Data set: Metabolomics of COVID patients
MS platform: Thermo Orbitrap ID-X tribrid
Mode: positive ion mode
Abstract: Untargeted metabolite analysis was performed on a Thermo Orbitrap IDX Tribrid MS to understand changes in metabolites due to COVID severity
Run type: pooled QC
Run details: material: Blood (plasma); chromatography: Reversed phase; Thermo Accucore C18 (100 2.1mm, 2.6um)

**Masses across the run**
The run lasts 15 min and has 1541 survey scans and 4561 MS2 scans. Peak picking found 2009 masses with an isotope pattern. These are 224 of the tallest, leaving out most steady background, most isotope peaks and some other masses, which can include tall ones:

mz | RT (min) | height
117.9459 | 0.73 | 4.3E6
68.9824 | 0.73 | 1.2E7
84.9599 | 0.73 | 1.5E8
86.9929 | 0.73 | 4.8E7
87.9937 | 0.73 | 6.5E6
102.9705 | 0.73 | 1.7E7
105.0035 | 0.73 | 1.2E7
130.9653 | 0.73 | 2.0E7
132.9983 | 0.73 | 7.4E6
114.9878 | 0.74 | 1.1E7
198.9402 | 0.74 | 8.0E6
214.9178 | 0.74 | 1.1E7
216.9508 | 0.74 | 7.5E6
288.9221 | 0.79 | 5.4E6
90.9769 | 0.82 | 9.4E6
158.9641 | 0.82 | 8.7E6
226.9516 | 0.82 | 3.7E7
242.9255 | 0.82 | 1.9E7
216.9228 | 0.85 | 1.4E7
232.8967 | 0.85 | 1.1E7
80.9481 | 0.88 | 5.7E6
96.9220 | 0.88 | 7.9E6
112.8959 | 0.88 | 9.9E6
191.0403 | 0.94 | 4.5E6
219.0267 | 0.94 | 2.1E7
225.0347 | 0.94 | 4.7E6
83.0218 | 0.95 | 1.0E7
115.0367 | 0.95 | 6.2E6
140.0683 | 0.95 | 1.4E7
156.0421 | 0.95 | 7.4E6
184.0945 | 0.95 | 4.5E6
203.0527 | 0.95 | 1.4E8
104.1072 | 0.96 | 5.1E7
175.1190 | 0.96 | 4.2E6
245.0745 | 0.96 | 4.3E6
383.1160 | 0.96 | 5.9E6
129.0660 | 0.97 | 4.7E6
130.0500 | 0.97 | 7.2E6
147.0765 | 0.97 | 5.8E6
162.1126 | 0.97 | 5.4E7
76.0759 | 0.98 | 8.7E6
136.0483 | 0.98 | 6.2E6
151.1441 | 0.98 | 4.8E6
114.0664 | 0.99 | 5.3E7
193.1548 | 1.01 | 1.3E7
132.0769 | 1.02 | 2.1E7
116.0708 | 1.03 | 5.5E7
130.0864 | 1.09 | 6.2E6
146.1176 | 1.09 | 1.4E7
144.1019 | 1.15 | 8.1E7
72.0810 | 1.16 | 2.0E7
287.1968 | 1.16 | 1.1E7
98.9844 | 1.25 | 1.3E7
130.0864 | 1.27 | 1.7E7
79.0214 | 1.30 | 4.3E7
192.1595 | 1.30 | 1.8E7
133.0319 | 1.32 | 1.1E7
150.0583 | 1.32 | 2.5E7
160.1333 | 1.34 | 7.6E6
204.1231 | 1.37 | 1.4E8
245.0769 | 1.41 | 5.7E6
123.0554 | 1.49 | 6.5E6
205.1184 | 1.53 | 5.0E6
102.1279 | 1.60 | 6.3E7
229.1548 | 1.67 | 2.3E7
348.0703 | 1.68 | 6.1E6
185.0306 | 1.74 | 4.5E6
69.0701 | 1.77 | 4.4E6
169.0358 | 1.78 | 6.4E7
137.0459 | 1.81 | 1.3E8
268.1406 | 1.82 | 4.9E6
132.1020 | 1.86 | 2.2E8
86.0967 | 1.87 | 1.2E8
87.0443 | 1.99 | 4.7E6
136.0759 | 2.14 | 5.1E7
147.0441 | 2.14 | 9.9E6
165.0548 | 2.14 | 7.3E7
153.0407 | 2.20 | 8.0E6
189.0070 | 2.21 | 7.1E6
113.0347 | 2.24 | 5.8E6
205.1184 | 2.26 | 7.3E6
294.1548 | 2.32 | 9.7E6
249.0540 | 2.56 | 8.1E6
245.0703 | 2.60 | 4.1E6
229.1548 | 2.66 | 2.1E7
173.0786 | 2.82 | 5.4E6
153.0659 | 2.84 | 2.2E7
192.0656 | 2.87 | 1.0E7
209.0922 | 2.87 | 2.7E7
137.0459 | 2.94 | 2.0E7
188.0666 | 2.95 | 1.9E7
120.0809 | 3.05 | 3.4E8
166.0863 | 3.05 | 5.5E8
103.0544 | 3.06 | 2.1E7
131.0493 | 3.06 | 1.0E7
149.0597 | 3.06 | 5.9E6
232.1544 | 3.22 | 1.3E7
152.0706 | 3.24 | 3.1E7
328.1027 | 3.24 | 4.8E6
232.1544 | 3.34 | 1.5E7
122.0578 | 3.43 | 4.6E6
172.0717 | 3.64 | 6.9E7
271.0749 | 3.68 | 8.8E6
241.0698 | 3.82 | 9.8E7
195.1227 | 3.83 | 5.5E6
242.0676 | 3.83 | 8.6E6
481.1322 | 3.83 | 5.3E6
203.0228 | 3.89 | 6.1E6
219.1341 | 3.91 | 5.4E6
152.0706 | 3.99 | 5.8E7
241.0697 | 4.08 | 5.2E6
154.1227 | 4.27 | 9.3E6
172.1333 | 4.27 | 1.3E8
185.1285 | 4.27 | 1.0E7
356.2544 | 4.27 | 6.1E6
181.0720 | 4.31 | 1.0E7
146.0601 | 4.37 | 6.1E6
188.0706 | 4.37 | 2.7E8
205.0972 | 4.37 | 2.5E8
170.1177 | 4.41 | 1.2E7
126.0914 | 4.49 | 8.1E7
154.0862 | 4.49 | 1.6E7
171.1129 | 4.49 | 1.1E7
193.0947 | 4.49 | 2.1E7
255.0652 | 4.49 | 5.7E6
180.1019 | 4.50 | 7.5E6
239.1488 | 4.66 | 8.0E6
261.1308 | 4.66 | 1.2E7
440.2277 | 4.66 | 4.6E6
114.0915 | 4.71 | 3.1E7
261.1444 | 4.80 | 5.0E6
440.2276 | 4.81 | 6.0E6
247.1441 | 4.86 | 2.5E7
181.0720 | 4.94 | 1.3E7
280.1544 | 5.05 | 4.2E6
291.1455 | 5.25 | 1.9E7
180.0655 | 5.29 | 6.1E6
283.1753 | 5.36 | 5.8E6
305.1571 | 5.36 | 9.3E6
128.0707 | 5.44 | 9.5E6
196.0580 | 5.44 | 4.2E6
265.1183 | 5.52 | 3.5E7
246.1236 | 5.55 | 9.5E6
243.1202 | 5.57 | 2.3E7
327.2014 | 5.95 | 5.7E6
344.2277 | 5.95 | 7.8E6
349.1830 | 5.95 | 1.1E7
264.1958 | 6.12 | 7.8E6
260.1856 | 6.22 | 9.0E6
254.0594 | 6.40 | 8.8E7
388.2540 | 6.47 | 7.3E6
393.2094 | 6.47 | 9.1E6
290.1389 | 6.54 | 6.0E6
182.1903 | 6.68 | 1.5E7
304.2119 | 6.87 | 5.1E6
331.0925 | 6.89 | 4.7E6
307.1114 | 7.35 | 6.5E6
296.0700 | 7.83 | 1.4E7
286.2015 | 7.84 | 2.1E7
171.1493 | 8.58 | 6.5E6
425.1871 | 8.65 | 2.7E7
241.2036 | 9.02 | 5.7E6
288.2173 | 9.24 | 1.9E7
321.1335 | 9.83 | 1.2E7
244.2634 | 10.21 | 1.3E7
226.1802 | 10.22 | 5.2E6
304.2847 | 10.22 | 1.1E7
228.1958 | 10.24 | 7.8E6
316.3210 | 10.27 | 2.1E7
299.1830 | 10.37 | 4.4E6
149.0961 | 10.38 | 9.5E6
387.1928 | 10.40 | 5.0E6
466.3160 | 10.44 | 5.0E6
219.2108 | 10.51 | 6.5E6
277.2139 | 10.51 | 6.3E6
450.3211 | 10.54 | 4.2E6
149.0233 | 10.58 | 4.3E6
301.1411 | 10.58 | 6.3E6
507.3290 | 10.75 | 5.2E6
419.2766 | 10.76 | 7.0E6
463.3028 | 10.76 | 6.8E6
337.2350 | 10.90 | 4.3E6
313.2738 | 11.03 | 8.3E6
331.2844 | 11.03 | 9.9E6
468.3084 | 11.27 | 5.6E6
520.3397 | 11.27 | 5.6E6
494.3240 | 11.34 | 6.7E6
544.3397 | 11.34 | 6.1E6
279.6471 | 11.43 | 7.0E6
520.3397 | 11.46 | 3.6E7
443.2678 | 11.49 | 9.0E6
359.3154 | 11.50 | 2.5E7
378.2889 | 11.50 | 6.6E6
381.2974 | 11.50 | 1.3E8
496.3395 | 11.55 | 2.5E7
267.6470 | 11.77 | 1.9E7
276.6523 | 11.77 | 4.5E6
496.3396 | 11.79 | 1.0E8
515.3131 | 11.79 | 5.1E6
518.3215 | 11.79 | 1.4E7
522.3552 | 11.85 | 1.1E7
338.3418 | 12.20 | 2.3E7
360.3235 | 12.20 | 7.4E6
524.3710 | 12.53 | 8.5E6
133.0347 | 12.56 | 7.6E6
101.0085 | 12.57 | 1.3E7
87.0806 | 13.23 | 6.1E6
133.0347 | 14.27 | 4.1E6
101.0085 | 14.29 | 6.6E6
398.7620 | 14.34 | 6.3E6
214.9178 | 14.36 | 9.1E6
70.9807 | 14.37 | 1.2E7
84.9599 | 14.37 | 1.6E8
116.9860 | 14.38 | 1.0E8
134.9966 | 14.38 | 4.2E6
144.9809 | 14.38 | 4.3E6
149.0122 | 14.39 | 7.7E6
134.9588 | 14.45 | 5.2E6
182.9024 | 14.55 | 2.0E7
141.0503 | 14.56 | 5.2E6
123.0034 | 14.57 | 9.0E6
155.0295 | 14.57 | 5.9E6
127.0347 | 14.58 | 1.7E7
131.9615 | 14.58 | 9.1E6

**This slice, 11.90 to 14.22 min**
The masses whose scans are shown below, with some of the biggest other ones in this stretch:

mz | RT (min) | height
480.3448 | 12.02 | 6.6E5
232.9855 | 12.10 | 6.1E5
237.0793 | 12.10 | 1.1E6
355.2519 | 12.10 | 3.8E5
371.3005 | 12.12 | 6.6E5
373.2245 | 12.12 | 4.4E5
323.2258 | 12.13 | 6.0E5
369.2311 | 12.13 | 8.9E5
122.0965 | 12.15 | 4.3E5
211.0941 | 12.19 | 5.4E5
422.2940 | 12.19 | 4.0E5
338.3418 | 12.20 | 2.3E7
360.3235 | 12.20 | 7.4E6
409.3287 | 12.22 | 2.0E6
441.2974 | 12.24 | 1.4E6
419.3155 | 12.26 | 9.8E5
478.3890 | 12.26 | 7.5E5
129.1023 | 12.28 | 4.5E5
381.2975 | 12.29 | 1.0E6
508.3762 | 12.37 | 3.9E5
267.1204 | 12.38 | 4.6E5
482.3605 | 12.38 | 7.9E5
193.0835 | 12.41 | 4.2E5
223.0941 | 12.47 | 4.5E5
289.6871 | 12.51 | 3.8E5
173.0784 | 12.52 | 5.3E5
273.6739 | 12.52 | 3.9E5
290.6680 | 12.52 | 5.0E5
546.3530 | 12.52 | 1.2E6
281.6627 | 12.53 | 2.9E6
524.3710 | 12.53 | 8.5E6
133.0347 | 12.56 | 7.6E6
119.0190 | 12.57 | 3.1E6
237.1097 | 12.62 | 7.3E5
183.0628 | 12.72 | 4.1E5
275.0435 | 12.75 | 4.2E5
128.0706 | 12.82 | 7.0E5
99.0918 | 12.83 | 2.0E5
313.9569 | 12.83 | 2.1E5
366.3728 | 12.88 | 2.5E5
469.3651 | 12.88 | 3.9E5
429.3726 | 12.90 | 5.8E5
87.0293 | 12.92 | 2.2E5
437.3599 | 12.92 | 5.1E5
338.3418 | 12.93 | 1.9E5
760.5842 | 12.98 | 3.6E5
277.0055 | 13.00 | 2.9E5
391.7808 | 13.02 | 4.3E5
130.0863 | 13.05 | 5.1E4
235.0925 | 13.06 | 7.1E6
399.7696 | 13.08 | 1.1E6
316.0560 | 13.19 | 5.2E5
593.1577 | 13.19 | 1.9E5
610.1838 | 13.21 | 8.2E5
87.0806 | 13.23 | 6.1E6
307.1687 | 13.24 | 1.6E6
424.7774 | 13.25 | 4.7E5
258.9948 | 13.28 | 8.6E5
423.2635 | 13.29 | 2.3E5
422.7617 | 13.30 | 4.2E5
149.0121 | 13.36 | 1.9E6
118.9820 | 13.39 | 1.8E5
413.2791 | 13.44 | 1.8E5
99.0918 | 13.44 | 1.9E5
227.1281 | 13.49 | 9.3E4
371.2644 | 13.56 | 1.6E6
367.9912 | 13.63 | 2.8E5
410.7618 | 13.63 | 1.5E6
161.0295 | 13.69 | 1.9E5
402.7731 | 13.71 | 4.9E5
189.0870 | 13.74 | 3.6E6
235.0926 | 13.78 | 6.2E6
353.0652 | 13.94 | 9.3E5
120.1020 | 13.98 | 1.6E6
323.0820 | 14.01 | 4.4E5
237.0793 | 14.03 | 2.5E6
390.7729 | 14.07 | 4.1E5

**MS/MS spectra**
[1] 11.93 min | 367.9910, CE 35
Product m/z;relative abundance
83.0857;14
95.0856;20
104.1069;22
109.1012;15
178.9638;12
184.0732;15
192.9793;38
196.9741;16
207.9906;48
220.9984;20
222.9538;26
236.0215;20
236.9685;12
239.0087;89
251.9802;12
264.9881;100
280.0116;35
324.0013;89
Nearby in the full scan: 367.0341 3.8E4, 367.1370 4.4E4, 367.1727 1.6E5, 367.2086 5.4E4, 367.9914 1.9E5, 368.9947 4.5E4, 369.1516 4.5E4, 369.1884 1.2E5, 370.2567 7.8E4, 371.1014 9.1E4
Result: Probably not a sample metabolite as such: iron adduct ion, FeC9H14NO11+.

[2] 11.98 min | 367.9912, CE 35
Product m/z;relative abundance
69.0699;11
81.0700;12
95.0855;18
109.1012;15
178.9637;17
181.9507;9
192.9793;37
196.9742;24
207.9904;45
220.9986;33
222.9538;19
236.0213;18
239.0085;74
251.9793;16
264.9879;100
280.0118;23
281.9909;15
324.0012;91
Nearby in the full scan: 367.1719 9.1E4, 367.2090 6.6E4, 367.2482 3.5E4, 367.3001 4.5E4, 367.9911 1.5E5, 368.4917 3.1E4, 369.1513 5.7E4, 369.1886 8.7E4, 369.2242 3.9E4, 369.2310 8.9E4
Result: Mass differences fit CO2 to 324.0012, C3H2O3 to 281.9909. Fragments with one fitting formula: 109.1012 C8H13+, 95.0855 C7H11+, 81.0700 C6H9+, 69.0699 C5H9+. Formula: undetermined. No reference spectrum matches.

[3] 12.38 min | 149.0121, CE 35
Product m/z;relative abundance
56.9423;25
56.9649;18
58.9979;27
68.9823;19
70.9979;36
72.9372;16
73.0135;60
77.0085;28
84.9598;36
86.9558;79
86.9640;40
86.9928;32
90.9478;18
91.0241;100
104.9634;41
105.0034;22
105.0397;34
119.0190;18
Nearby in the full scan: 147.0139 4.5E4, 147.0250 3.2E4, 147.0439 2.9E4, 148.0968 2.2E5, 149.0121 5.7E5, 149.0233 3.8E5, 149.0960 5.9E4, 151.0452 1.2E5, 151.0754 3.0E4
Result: Formula: undetermined. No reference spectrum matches.

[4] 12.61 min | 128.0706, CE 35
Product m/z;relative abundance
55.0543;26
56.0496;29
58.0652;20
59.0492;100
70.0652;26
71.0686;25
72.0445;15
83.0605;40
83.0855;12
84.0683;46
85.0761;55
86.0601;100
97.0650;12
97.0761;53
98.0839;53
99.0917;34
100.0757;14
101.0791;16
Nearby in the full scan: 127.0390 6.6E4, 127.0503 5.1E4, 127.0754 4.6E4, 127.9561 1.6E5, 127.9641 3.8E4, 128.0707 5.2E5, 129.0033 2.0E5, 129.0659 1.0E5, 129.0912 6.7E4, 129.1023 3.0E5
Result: Likely formula C6H9NO2 ([M+H]+, ion C6H10NO2+).
Peak formulas, by exact mass:
- 55.0543 C4H7+ (loss of C2H3NO2)
- 56.0496 C3H6N+ (loss of C3H4O2)
- 58.0652 C3H8N+ (loss of C3H2O2)
- 59.0492 C3H7O+ (loss of C3H3NO)
- 70.0652 C4H8N+ (loss of C2H2O2)
- 72.0445 C3H6NO+ (loss of C3H4O)
- 86.0601 C4H8NO+ (loss of C2H2O)
- 100.0757 C5H10NO+ (loss of CO)

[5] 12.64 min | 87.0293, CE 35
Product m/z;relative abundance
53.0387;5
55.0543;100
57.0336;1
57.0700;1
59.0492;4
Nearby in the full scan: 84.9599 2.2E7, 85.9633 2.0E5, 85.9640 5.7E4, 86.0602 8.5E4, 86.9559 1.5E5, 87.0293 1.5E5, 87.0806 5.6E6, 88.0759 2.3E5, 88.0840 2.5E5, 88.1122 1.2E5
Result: Formula: undetermined. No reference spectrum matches. The spectrum may be mixed.

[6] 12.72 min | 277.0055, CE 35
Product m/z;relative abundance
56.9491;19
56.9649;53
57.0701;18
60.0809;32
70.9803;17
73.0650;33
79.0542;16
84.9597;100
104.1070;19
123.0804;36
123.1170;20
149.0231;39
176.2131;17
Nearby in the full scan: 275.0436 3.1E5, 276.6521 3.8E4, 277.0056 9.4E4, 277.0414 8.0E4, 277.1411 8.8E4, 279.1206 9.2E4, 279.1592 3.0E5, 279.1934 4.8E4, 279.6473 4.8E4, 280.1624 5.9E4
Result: Probably not a sample metabolite as such: calcium adduct ion, CaC8H13O6S+. The spectrum may be mixed.

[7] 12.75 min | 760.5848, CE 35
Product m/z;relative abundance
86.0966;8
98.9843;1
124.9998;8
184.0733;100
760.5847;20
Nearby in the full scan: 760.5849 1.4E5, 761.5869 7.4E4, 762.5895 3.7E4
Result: Likely formula C42H82NO8P ([M+H]+, ion C42H83NO8P+).
Peak formulas, by exact mass:
- 86.0966 C5H12N+
- 124.9998 C2H6O4P+
- 184.0733 C5H15NO4P+
- 760.5847 C42H83NO8P+ (precursor)

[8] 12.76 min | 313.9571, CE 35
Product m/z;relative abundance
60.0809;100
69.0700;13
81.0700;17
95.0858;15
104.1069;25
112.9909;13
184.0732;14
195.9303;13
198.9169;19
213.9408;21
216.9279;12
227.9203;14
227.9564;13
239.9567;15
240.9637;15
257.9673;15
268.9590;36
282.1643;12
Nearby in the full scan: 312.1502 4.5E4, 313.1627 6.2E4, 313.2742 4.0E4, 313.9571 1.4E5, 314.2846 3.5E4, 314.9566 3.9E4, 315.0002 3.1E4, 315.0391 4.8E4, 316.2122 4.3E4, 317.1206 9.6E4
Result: Reads as inorganic or metal-containing ion.

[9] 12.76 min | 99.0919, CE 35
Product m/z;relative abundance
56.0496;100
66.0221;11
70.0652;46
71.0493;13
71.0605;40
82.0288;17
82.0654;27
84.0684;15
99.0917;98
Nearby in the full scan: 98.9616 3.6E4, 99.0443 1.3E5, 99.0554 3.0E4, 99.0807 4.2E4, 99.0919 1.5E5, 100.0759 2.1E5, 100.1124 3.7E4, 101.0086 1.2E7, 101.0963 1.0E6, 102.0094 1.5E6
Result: Likely formula C5H10N2 ([M+H]+, ion C5H11N2+). The spectrum may be mixed.
Peak formulas, by exact mass:
- 56.0496 C3H6N+ (loss of C2H5N)
- 70.0652 C4H8N+ (loss of CH3N)
- 71.0605 C3H7N2+ (loss of C2H4)
- 82.0654 C5H8N+ (loss of NH3)
- 99.0917 C5H11N2+ (precursor)

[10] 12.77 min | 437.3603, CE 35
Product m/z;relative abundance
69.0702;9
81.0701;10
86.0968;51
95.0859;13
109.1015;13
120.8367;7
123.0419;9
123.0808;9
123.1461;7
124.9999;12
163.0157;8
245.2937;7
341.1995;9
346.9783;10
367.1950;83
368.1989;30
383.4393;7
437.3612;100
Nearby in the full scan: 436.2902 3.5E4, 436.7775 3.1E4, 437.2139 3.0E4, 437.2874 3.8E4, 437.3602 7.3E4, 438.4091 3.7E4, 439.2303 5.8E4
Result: Fragments with one fitting formula: 123.0808 C8H11O+, 109.1015 C8H13+, 95.0859 C7H11+, 86.0968 C5H12N+, 81.0701 C6H9+, 69.0702 C5H9+. Often a marker: 86.0968 (leucine or isoleucine immonium); isomers are possible. Formula: undetermined. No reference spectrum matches. The spectrum may be mixed.

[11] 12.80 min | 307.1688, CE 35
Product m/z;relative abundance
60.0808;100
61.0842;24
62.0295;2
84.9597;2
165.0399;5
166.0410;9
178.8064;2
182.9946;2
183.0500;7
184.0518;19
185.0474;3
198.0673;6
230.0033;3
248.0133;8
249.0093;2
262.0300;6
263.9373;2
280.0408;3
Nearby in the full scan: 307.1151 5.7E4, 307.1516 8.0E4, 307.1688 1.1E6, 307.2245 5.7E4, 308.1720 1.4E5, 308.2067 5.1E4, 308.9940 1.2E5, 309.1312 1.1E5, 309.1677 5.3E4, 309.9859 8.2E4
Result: Fragments with one fitting formula: 60.0808 C3H10N+. Candidate ion formulas, none certain: C13H27N2O4S+ 0.53. The first would be C13H26N2O4S as [M+H]+. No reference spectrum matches.

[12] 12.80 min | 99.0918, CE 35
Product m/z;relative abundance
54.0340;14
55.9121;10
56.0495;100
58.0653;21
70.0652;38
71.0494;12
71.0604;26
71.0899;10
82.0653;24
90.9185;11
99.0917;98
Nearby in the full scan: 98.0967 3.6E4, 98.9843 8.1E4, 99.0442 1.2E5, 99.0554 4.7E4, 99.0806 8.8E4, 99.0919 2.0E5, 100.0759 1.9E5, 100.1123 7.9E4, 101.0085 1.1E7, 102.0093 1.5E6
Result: Likely formula C5H10N2 ([M+H]+, ion C5H11N2+). The spectrum may be mixed.
Peak formulas, by exact mass:
- 54.0340 C3H4N+ (loss of C2H7N)
- 56.0495 C3H6N+ (loss of C2H5N)
- 58.0653 C3H8N+ (loss of C2H3N)
- 70.0652 C4H8N+ (loss of CH3N)
- 71.0604 C3H7N2+ (loss of C2H4)
- 82.0653 C5H8N+ (loss of NH3)
- 99.0917 C5H11N2+ (precursor)

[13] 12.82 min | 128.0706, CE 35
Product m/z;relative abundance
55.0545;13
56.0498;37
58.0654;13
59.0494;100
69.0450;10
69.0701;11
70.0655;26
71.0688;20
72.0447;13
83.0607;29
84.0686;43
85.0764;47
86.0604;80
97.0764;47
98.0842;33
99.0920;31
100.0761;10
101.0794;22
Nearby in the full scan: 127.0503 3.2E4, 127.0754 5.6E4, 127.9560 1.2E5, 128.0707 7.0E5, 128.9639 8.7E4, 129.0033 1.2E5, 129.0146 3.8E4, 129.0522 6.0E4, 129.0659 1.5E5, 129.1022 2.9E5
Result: Likely formula C6H9NO2 ([M+H]+, ion C6H10NO2+).
Peak formulas, by exact mass:
- 55.0545 C4H7+ (loss of C2H3NO2)
- 56.0498 C3H6N+ (loss of C3H4O2)
- 58.0654 C3H8N+ (loss of C3H2O2)
- 59.0494 C3H7O+ (loss of C3H3NO)
- 69.0701 C5H9+ (loss of CHNO2)
- 70.0655 C4H8N+ (loss of C2H2O2)
- 72.0447 C3H6NO+ (loss of C3H4O)
- 86.0604 C4H8NO+ (loss of C2H2O)
- 100.0761 C5H10NO+ (loss of CO)

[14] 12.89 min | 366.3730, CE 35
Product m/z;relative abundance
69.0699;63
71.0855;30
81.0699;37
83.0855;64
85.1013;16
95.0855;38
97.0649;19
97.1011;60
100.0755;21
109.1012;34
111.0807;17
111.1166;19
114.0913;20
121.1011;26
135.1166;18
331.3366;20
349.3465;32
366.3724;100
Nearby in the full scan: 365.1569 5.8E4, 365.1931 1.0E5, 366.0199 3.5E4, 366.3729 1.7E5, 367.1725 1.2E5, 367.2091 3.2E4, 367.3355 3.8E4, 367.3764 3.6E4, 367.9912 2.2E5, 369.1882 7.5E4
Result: Likely formula C24H47NO ([M+H]+, ion C24H48NO+).
Peak formulas, by exact mass:
- 69.0699 C5H9+
- 71.0855 C5H11+
- 81.0699 C6H9+
- 83.0855 C6H11+
- 85.1013 C6H13+
- 95.0855 C7H11+
- 97.0649 C6H9O+
- 97.1011 C7H13+
- 100.0755 C5H10NO+
- 109.1012 C8H13+
- 111.0807 C7H11O+
- 111.1166 C8H15+
- 114.0913 C6H12NO+
- 121.1011 C9H13+
- 135.1166 C10H15+
- 331.3366 C24H43+ (loss of H2O + NH3)
- 349.3465 C24H45O+ (loss of NH3)
- 366.3724 C24H48NO+ (precursor)

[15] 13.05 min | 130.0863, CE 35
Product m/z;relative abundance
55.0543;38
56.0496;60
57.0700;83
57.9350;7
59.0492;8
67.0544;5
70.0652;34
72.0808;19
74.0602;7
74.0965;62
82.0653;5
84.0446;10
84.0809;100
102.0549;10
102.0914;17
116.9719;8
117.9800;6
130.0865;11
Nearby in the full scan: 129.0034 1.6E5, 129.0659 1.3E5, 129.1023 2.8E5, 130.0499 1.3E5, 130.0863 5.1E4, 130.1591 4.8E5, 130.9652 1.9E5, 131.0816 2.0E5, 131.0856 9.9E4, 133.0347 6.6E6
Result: Likely formula C6H11NO2 ([M+H]+, ion C6H12NO2+). The spectrum may be mixed.
Chance of each structure for C6H11NO2 [M+H]+:
- N-(2-methylpropyl)-2-oxoacetamide, CC(C)CNC(=O)C=O, p=0.07
- 2-imino-3-methylpentanoic acid, CCC(C)C(=N)C(=O)O, p=0.05
- not listed, p=0.88
Peak formulas, by exact mass:
- 55.0543 C4H7+ (loss of C2H5NO2)
- 56.0496 C3H6N+ (loss of C3H6O2)
- 57.0700 C4H9+ (loss of C2H3NO2)
- 59.0492 C3H7O+ (loss of C3H5NO)
- 67.0544 C5H7+ (loss of CH5NO2)
- 70.0652 C4H8N+ (loss of C2H4O2)
- 72.0808 C4H10N+ (loss of C2H2O2)
- 74.0602 C3H8NO+ (loss of C3H4O)
- 74.0965 C4H12N+ (loss of C2O2)
- 82.0653 C5H8N+ (loss of CH4O2)
- 84.0446 C4H6NO+ (loss of C2H6O)
- 84.0809 C5H10N+ (loss of CH2O2)
- 102.0549 C4H8NO2+ (loss of C2H4)
- 102.0914 C5H12NO+ (loss of CO)
- 130.0865 C6H12NO2+ (precursor)

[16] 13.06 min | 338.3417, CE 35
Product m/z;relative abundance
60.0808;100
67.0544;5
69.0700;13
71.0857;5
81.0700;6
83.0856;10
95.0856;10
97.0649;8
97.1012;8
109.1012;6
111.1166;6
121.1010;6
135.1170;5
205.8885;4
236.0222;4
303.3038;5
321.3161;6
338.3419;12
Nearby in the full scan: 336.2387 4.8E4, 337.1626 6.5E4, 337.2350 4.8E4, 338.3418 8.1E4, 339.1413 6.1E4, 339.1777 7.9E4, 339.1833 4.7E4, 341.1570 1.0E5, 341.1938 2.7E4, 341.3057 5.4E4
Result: Ion formula C22H44NO+; adduct and structure open.
Peak formulas, by exact mass:
- 60.0808 C3H10N+
- 67.0544 C5H7+
- 69.0700 C5H9+
- 71.0857 C5H11+
- 81.0700 C6H9+
- 83.0856 C6H11+
- 95.0856 C7H11+
- 97.0649 C6H9O+
- 97.1012 C7H13+
- 109.1012 C8H13+
- 111.1166 C8H15+
- 121.1010 C9H13+
- 135.1170 C10H15+
- 303.3038 C22H39+ (loss of H2O + NH3)
- 321.3161 C22H41O+ (loss of NH3)
- 338.3419 C22H44NO+ (precursor)

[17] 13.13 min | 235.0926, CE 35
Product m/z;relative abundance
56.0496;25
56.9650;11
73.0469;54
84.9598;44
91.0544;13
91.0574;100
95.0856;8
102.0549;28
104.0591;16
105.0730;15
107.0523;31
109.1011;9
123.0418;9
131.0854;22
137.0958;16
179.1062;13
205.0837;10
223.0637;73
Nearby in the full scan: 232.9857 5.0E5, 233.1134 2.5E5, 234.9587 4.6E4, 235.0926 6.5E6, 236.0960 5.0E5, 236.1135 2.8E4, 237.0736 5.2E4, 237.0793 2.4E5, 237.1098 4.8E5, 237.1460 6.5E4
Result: Tentative composition C8H15N2O6+. Much of the strong signal is not assigned to this ion.

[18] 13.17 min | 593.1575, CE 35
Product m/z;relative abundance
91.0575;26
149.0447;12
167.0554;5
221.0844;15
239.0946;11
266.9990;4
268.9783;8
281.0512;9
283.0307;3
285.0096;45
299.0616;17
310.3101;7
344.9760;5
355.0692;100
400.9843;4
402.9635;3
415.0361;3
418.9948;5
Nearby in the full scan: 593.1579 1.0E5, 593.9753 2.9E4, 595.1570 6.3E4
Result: Reads as siloxane background ion.

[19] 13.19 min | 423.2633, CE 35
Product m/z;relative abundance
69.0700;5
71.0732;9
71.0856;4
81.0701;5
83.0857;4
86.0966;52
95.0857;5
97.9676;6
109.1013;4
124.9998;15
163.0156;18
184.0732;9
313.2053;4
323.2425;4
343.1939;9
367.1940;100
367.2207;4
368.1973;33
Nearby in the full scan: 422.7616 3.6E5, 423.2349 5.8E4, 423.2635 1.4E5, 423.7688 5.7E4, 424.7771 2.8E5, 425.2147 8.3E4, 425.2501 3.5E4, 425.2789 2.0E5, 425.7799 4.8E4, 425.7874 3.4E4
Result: Fragments with one fitting formula: 95.0857 C7H11+, 86.0966 C5H12N+, 69.0700 C5H9+. Formula: undetermined. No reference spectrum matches. The spectrum may be mixed.

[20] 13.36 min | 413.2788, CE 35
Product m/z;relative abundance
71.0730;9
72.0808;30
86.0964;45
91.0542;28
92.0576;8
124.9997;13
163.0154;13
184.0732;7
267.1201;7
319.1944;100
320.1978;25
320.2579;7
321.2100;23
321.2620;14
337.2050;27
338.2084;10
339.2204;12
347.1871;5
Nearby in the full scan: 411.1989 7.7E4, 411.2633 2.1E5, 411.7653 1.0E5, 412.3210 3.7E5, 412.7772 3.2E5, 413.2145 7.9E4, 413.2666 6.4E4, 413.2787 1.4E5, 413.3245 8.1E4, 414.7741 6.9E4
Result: Fragments with one fitting formula: 91.0542 C7H7+, 86.0964 C5H12N+, 72.0808 C4H10N+. Often a marker: 91.0542 (benzyl or tropylium); isomers are possible. Formula: undetermined. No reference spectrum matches. The spectrum may be mixed.

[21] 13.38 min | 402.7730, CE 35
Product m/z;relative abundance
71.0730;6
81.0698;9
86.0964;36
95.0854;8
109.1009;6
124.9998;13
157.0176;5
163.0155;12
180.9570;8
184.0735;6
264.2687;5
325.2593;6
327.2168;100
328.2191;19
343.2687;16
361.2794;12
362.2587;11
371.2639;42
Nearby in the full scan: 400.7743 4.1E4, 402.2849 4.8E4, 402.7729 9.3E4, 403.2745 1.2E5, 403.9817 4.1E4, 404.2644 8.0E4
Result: Fragments with one fitting formula: 109.1009 C8H13+, 95.0854 C7H11+, 86.0964 C5H12N+, 81.0698 C6H9+. Formula: undetermined. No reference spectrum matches. The spectrum may be mixed.

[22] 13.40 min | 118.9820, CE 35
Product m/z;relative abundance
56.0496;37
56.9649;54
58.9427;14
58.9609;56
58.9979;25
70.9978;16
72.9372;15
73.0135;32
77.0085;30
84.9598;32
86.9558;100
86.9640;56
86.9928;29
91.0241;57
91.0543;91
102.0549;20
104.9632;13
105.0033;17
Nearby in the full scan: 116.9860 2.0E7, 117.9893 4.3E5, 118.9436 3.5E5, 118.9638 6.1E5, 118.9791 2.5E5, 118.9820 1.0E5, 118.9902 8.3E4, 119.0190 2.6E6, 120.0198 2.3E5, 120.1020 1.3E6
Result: Mass differences fit CH4O to 86.9558, C2H4O2 to 58.9609. Formula: undetermined. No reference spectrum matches. The spectrum may be mixed.

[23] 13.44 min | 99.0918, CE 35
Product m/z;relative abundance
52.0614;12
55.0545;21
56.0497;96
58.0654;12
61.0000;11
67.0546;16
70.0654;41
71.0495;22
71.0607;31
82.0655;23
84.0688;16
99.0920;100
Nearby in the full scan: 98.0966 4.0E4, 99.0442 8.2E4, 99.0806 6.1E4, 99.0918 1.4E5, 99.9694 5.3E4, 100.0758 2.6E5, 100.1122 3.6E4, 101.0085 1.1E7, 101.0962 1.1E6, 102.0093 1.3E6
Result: Likely formula C5H10N2 ([M+H]+, ion C5H11N2+). The spectrum may be mixed.
Peak formulas, by exact mass:
- 55.0545 C4H7+ (loss of CH4N2)
- 56.0497 C3H6N+ (loss of C2H5N)
- 58.0654 C3H8N+ (loss of C2H3N)
- 70.0654 C4H8N+ (loss of CH3N)
- 71.0607 C3H7N2+ (loss of C2H4)
- 82.0655 C5H8N+ (loss of NH3)
- 99.0920 C5H11N2+ (precursor)

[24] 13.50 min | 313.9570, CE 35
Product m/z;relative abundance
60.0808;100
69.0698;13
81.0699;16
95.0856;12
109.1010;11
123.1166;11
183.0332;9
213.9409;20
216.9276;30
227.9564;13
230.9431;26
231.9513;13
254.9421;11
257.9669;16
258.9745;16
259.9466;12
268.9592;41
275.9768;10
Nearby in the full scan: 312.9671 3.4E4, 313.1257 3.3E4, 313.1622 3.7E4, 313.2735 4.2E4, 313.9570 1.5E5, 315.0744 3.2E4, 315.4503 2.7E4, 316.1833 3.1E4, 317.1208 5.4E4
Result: Reads as inorganic or metal-containing ion.

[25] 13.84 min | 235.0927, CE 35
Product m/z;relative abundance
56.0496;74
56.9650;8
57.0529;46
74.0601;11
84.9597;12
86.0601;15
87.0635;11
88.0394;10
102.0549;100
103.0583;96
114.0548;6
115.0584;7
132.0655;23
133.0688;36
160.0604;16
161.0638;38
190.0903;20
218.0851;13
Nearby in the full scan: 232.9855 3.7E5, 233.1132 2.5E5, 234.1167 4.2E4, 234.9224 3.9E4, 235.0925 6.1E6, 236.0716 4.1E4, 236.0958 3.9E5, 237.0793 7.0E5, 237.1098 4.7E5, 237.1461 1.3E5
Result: Tentatively Ethylenediaminetriacetic acid, O=C(O)CNCCN(CC(=O)O)CC(=O)O (C8H14N2O6, [M+H]+). Much of the strong signal is not assigned to this ion.

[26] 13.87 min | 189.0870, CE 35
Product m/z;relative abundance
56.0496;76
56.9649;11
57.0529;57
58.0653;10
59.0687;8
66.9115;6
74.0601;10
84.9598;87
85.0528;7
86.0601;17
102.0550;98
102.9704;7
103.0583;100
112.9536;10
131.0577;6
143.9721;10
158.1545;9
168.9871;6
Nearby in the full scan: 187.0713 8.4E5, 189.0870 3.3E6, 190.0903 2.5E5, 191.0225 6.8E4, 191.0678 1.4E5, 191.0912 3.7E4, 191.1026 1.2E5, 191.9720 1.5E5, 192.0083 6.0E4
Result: Tentative composition C7H13N2O4+. Much of the strong signal is not assigned to this ion.

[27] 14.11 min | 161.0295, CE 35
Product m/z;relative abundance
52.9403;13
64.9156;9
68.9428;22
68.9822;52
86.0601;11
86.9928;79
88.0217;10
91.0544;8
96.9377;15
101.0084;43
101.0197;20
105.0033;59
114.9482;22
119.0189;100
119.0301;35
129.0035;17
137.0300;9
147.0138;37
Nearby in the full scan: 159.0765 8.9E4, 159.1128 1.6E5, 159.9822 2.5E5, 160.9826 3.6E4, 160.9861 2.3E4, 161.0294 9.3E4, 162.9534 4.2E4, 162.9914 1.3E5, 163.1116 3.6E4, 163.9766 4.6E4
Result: Mass differences fit CH4O to 129.0035, C2H2O to 119.0189, C2H4O2 to 101.0084. Formula: undetermined. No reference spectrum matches.

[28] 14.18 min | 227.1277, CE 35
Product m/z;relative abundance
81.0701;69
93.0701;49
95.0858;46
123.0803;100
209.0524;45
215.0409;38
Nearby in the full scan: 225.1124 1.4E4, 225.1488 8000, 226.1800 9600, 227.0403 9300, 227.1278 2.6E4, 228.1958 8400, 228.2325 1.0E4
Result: Ion formula C12H19O4+; adduct and structure open.
Chance of each structure for C12H18O4 [M+H]+:
- COC(=O)C1(CCC(C)=O)CCC(C)C1=O, p=0.09
- (2,2-dimethyl-7-oxooxepan-3-yl) 2-methylprop-2-enoate, C=C(C)C(=O)OC1CCCC(=O)OC1(C)C, p=0.05
- CC1(C)OC(=O)C(C)(C2(O)C=CCCC2)O1, p=0.04
- not listed, p=0.82
Peak formulas, by exact mass:
- 81.0701 C6H9+ (loss of C6H10O4)
- 93.0701 C7H9+ (loss of C5H10O4)
- 95.0858 C7H11+ (loss of C5H8O4)
- 123.0803 C8H11O+ (loss of C4H8O3)

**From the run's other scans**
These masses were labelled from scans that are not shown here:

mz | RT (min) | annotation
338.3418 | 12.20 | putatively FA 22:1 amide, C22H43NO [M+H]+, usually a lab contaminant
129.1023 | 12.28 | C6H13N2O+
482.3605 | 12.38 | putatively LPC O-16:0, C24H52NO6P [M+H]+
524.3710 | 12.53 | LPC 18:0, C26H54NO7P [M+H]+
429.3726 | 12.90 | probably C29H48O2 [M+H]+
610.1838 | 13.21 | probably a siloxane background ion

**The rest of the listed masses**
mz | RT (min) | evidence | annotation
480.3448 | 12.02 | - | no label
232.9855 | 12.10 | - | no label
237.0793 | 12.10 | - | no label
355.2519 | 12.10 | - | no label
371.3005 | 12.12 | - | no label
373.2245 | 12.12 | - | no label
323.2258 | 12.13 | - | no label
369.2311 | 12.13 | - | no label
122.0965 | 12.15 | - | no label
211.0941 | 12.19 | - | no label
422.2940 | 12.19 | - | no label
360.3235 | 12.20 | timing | probably [M+Na]+ of the molecule that gives 338.3418 (putatively FA 22:1 amide), usually a lab contaminant
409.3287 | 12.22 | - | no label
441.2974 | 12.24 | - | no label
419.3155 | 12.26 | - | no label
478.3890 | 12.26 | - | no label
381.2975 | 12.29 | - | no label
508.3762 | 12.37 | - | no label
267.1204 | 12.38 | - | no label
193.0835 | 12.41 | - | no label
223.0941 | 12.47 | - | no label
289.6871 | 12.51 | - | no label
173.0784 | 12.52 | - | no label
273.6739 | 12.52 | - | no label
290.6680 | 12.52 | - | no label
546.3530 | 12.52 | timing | probably [M+Na]+ of the molecule that gives 524.3710 (LPC 18:0)
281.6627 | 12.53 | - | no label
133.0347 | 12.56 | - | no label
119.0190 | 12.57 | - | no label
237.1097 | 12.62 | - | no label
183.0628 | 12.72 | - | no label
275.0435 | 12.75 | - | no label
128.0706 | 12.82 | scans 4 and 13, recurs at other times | probably C6H9NO2 [M+H]+ (perhaps background, or a peak's tail)
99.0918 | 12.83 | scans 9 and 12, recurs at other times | probably C5H10N2 [M+H]+ (the spectrum may be mixed) (perhaps background, or a peak's tail)
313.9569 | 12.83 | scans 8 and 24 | probably an inorganic or metal-containing ion
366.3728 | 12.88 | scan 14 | probably C24H47NO [M+H]+
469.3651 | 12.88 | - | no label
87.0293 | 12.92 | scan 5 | no label
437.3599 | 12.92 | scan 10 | no label
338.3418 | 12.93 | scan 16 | C22H44NO+
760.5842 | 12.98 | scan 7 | probably C42H82NO8P [M+H]+
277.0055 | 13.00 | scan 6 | probably a calcium adduct ion
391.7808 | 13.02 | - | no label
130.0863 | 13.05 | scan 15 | probably C6H11NO2 [M+H]+ (the spectrum may be mixed)
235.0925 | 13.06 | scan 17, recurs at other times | tentatively C8H15N2O6+ (the spectrum may be mixed) (perhaps background, or a peak's tail)
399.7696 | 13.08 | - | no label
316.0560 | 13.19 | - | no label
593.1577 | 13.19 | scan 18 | probably a siloxane background ion
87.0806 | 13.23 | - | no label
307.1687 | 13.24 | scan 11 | no label
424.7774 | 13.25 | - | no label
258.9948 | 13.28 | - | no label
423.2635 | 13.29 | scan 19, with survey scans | probably an isotope peak of 422.7617
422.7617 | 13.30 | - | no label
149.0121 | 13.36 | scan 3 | no label
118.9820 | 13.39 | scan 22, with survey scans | probably an isotope peak of 116.9860
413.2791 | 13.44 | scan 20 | no label
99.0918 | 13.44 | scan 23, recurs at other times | probably C5H10N2 [M+H]+ (the spectrum may be mixed) (perhaps background, or a peak's tail)
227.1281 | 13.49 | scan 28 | C12H19O4+
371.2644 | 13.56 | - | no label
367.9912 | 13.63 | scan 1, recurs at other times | probably an iron adduct ion (perhaps background, or a peak's tail)
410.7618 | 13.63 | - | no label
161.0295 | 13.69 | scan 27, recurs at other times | no label (perhaps background, or a peak's tail)
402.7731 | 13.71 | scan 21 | no label
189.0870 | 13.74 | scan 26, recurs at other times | tentatively C7H13N2O4+ (the spectrum may be mixed) (perhaps background, or a peak's tail)
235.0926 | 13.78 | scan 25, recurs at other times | tentatively Ethylenediaminetriacetic acid, C8H14N2O6 [M+H]+ (the spectrum may be mixed) (perhaps background, or a peak's tail)
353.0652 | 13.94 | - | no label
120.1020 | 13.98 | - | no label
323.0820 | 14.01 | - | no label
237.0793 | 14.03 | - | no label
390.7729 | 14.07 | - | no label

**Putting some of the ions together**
- At 12.20 min, 2 masses probably come from one molecule, putatively FA 22:1 amide (C22H43NO), usually a lab contaminant: 338.3418 [M+H]+ and 360.3235 [M+Na]+.
- At 12.53 min, 2 masses probably come from one molecule, LPC 18:0 (C26H54NO7P): 524.3710 [M+H]+ and 546.3530 [M+Na]+.